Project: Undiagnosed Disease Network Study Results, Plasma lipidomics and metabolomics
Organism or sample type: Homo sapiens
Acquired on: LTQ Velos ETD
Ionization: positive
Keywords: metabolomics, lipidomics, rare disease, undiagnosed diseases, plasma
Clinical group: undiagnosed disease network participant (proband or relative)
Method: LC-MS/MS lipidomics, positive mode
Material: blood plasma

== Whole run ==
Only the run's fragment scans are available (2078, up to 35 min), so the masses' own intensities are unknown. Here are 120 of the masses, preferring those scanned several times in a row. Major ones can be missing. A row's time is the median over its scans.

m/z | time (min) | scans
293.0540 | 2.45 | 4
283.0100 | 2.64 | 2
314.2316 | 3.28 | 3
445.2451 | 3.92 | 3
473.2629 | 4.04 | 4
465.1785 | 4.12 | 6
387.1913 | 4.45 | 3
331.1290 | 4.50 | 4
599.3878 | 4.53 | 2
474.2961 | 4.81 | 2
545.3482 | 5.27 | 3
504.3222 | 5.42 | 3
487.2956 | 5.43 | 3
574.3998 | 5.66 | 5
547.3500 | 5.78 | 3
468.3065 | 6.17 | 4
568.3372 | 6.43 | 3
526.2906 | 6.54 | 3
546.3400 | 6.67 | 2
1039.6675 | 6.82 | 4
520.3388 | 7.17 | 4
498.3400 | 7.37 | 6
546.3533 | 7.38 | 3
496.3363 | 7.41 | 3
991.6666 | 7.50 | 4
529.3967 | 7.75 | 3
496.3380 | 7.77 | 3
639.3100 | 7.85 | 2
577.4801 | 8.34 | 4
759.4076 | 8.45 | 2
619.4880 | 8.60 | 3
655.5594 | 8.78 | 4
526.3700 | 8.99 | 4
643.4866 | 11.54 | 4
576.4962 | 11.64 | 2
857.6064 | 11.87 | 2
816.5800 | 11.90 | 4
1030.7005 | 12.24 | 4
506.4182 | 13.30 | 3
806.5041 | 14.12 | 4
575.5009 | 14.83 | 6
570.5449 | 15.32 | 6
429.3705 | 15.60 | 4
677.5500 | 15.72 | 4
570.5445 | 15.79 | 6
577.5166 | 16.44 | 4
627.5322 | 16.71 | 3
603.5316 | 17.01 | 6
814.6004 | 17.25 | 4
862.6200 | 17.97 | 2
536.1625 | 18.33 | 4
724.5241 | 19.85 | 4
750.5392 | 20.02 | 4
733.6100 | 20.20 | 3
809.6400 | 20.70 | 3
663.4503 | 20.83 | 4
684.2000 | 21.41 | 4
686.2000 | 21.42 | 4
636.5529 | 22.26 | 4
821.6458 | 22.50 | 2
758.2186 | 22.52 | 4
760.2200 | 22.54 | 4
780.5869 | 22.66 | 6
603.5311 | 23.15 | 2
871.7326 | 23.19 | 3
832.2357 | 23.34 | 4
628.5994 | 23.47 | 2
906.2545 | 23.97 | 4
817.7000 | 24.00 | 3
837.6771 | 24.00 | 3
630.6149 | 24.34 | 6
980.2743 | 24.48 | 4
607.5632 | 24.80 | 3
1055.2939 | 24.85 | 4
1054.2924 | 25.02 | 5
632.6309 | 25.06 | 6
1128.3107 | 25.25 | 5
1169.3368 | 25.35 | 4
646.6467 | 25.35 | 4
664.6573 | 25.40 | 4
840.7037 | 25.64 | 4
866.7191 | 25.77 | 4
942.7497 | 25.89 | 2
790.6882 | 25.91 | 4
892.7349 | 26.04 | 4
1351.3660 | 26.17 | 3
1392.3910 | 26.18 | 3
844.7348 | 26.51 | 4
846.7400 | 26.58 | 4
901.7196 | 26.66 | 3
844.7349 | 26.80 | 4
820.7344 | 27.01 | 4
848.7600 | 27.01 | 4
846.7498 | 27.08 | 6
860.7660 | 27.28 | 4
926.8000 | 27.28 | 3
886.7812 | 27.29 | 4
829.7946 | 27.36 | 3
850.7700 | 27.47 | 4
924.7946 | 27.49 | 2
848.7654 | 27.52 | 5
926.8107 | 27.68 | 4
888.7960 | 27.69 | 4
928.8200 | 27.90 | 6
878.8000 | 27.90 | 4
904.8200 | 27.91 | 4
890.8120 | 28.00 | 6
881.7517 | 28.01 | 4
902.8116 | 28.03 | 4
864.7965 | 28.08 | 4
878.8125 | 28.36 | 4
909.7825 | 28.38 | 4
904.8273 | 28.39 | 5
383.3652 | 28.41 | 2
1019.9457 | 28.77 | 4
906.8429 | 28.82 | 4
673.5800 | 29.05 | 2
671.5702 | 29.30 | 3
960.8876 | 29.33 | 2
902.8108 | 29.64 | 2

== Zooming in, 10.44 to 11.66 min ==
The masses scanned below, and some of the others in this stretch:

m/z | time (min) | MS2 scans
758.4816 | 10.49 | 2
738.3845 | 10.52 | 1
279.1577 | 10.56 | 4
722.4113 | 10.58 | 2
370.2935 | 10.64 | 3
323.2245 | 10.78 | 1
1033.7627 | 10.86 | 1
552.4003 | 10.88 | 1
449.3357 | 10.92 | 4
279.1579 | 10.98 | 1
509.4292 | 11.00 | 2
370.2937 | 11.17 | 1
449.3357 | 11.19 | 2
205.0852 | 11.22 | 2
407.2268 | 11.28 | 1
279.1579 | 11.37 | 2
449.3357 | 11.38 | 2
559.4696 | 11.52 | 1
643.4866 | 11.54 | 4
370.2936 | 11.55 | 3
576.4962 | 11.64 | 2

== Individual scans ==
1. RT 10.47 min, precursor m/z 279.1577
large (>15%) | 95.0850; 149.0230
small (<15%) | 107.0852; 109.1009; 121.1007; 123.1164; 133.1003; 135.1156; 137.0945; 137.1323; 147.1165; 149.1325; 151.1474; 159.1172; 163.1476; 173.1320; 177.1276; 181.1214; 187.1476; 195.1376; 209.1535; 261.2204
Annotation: C16H23O4+; most likely C16H22O4 as [M+H]+. No structure assigned. Confidence 0.99.
Peak formulas, by exact mass: m/z 209.1535 C13H21O2+ (C3H2O2 lost) | m/z 195.1376 C12H19O2+ (C4H4O2 lost) | m/z 173.1320 C13H17+ | m/z 151.1474 C11H19+ | m/z 149.1325 C11H17+ | m/z 149.0230 C8H5O3+ | m/z 137.1323 C10H17+ | m/z 123.1164 C9H15+ | m/z 109.1009 C8H13+ | m/z 95.0850 C7H11+

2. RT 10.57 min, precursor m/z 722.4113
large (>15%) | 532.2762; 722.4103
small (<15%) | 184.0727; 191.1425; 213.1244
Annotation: [M+Na]+ of C42H57N3O6; best candidate, uncertain: Antioxidant TH-1790, Cc1cc(C(C)(C)C)c(O)c(C)c1Cn1c(=O)n(Cc2c(C)cc(C(C)(C)C)c(O)c2C)c(=O)n(Cc2c(C)cc(C(C)(C)C)c(O)c2C)c1=O. Confidence 0.57. Likely class: Benzene and substituted derivatives.
Chance of each structure for C42H57N3O6 [M+Na]+: Antioxidant TH-1790, Cc1cc(C(C)(C)C)c(O)c(C)c1Cn1c(=O)n(Cc2c(C)cc(C(C)(C)C)c(O)c2C)c(=O)n(Cc2c(C)cc(C(C)(C)C)c(O)c2C)c1=O 57% | CCc1cc(Cn2c(=O)n(Cc3cc(CC)c(O)c(C(C)(C)C)c3)c(=O)n(Cc3cc(CC)c(O)c(C(C)(C)C)c3)c2=O)cc(C(C)(C)C)c1O 4% | CC(C)c1cc(Cn2c(=O)n(Cc3cc(C(C)C)c(O)c(C(C)C)c3)c(=O)n(Cc3cc(C(C)C)c(O)c(C(C)C)c3)c2=O)cc(C(C)C)c1O 4% | other 35%
Peak formulas, by exact mass: m/z 722.4103 C42H57N3NaO6+ (precursor) | m/z 532.2762 C29H39N3NaO5+ | m/z 213.1244 C13H18NaO+

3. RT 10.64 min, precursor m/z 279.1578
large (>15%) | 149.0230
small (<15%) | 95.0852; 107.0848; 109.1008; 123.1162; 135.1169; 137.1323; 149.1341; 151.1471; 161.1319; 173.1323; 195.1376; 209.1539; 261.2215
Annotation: C16H23O4+; most likely C16H22O4 as [M+H]+. No structure assigned. Confidence 0.95. Likely class: Benzene and substituted derivatives.
Peak formulas, by exact mass: m/z 173.1323 C13H17+ | m/z 149.0230 C8H5O3+ | m/z 137.1323 C10H17+ | m/z 123.1162 C9H15+ | m/z 109.1008 C8H13+ | m/z 95.0852 C7H11+

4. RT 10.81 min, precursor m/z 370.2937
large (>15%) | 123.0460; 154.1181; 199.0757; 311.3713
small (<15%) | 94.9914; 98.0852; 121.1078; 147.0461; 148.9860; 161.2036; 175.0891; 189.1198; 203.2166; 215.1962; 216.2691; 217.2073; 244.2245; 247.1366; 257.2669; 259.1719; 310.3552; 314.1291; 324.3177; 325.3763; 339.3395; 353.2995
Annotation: Tentative composition C21H40NO4+. Much of the strong signal is not assigned to this ion.

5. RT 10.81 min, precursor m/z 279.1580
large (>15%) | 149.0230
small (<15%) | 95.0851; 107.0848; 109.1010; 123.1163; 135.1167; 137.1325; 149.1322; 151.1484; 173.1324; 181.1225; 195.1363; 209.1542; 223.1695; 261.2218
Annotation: [M+H]+ of C16H22O4; a weak lead is Dibutyl phthalate, CCCCOC(=O)c1ccccc1C(=O)OCCCC or something close to it. Confidence 0.50. Likely class: Benzene and substituted derivatives.
Peak formulas, by exact mass: m/z 149.0230 C8H5O3+ | m/z 137.1325 C10H17+ | m/z 123.1163 C9H15+ | m/z 109.1010 C8H13+ | m/z 95.0851 C7H11+

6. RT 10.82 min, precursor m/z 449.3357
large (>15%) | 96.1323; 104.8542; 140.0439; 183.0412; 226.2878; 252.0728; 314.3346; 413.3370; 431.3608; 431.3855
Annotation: Tentative composition C26H45N2O4+. This scan alone may not settle the call.

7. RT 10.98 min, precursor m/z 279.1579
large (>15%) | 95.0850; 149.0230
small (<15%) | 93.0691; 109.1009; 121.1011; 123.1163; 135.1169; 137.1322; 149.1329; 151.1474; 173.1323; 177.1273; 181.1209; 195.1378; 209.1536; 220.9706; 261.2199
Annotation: C16H23O4+; most likely C16H22O4 as [M+H]+. No structure assigned. Confidence 0.95. Likely class: Benzene and substituted derivatives.
Peak formulas, by exact mass: m/z 209.1536 C13H21O2+ (C3H2O2 lost) | m/z 173.1323 C13H17+ | m/z 149.0230 C8H5O3+ | m/z 137.1322 C10H17+ | m/z 123.1163 C9H15+ | m/z 109.1009 C8H13+ | m/z 95.0850 C7H11+

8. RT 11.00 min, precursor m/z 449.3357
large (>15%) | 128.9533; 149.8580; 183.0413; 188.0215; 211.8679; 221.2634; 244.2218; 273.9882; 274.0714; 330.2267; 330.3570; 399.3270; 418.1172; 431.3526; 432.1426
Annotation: Tentative composition C26H45N2O4+. This scan alone may not settle the call. Much of the strong signal is not assigned to this ion.

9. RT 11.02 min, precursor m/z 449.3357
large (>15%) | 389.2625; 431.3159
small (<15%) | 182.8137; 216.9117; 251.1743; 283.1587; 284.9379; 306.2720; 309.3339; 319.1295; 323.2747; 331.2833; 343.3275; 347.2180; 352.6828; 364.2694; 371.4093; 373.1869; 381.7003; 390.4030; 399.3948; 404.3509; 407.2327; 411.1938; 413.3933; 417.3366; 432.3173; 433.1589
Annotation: Tentative composition C26H45N2O4+. This scan alone may not settle the call. Much of the strong signal is not assigned to this ion.

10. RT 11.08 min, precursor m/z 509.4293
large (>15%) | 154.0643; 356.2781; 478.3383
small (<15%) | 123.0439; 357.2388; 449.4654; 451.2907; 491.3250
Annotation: Formula candidates: C30H57N2O4+ 0.23. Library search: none.

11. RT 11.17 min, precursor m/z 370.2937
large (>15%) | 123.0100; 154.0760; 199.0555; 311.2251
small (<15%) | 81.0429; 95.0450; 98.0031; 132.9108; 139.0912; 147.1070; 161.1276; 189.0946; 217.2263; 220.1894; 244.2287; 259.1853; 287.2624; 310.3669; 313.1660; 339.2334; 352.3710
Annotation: Tentative composition C21H40NO4+. This scan alone may not settle the call. Much of the strong signal is not assigned to this ion.

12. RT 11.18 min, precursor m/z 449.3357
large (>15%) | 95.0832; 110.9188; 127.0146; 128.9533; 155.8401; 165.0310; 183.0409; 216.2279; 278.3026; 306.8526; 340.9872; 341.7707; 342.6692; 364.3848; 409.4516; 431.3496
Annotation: Tentative composition C26H45N2O4+. This scan alone may not settle the call.

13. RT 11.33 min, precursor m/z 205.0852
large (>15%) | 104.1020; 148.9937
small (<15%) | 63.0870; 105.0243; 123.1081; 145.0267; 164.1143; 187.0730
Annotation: Tentative composition C12H13O3+. This scan alone may not settle the call. Much of the strong signal is not assigned to this ion.

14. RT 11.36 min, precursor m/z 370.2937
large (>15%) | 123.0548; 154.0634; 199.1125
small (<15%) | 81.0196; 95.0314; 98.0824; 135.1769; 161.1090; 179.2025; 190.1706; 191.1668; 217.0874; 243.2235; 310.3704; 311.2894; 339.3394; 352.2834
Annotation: Tentative composition C21H40NO4+. This scan alone may not settle the call.

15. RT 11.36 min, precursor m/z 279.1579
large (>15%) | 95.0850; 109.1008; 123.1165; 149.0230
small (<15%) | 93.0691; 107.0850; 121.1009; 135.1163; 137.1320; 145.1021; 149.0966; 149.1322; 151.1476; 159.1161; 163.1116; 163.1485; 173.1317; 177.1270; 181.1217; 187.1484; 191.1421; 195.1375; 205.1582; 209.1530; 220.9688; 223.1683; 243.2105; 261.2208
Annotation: C16H23O4+; most likely C16H22O4 as [M+H]+. No structure assigned. Confidence 0.98. Likely class: Benzene and substituted derivatives.
Peak formulas, by exact mass: m/z 223.1683 C14H23O2+ (C2O2 lost) | m/z 209.1530 C13H21O2+ (C3H2O2 lost) | m/z 195.1375 C12H19O2+ (C4H4O2 lost) | m/z 181.1217 C11H17O2+ (C5H6O2 lost) | m/z 177.1270 C12H17O+ | m/z 173.1317 C13H17+ | m/z 151.1476 C11H19+ | m/z 149.1322 C11H17+ | m/z 149.0230 C8H5O3+ | m/z 137.1320 C10H17+ | m/z 123.1165 C9H15+ | m/z 109.1008 C8H13+ | m/z 95.0850 C7H11+

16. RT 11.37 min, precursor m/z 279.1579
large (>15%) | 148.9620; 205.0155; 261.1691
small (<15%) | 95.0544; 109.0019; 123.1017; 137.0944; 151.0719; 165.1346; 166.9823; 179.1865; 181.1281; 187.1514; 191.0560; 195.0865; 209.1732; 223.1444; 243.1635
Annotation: Ion formula C16H23O4+; adduct and structure open. This scan alone may not settle the call. Much of the strong signal is not assigned to this ion.

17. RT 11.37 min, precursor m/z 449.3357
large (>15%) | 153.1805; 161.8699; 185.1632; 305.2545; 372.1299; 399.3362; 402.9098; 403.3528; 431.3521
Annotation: Tentative composition C26H45N2O4+. This scan alone may not settle the call.

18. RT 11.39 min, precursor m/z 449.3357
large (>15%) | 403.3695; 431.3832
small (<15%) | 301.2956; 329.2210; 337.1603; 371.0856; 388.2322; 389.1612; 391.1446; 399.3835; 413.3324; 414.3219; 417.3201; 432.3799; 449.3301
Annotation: Tentative composition C26H45N2O4+. This scan alone may not settle the call. Much of the strong signal is not assigned to this ion.

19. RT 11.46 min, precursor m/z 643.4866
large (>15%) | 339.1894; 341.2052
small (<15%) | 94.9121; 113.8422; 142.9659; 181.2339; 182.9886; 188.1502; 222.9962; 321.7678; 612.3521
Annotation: Formula candidates: C35H67N2O8+ 0.20. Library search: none.

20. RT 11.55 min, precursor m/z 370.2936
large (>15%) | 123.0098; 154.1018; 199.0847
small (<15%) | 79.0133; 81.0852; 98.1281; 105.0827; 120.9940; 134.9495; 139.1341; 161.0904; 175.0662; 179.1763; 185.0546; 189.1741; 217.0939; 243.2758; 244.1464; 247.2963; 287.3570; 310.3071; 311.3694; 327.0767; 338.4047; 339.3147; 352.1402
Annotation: Tentative composition C21H40NO4+. This scan alone may not settle the call. Much of the strong signal is not assigned to this ion.

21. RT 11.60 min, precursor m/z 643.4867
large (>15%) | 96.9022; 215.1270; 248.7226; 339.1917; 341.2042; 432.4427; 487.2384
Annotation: Tentative composition C35H67N2O8+. This ion alone may not settle the call. Confidence 0.63.
Peak formulas, by exact mass: m/z 339.1917 C17H27N2O5+ | m/z 215.1270 C11H19O4+

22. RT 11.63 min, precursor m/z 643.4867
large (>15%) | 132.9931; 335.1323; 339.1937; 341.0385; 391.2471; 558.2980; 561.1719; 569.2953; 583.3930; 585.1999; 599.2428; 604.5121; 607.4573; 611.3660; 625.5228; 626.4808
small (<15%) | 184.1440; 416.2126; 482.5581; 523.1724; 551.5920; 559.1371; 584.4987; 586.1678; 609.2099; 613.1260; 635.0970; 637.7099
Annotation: Tentative composition C38H68NaO6+.

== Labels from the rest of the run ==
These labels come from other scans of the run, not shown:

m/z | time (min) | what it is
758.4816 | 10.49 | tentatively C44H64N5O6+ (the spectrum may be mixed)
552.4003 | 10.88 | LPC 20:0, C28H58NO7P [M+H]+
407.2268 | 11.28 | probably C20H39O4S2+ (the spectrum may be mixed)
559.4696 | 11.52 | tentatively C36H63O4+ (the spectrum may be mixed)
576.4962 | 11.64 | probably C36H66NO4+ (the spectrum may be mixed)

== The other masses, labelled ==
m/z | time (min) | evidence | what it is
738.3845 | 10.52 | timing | probably [M+K]+ of the molecule that gives 722.4113 (tentatively Antioxidant TH-1790), usually a lab contaminant
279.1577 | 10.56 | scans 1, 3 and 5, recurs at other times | tentatively Dibutyl phthalate or an isomer, C16H22O4 [M+H]+, usually a lab contaminant (perhaps background, or a peak's tail)
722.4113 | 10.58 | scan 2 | tentatively Antioxidant TH-1790, C42H57N3O6 [M+Na]+, usually a lab contaminant
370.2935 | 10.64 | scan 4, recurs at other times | tentatively C21H40NO4+ (the spectrum may be mixed) (perhaps background, or a peak's tail)
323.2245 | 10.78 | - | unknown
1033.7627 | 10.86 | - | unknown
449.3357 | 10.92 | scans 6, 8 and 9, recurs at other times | tentatively C26H45N2O4+ (perhaps background, or a peak's tail)
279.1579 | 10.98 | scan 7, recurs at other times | probably C16H22O4 [M+H]+ (perhaps background, or a peak's tail)
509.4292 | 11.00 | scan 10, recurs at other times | unknown (perhaps background, or a peak's tail)
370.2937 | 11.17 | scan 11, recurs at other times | tentatively C21H40NO4+ (the spectrum may be mixed) (perhaps background, or a peak's tail)
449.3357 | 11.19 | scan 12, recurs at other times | tentatively C26H45N2O4+ (perhaps background, or a peak's tail)
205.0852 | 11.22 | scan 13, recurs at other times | tentatively C12H13O3+ (the spectrum may be mixed) (perhaps background, or a peak's tail)
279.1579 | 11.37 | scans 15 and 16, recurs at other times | probably C16H22O4 [M+H]+ (perhaps background, or a peak's tail)
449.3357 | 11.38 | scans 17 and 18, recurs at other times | tentatively C26H45N2O4+ (perhaps background, or a peak's tail)
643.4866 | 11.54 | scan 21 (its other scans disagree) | tentatively C35H67N2O8+
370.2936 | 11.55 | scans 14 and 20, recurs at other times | tentatively C21H40NO4+ (perhaps background, or a peak's tail)

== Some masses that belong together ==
- At 10.58 min, 2 masses probably come from one molecule, tentatively Antioxidant TH-1790 (C42H57N3O6), usually a lab contaminant: 722.4113 [M+Na]+ and 738.3845 [M+K]+.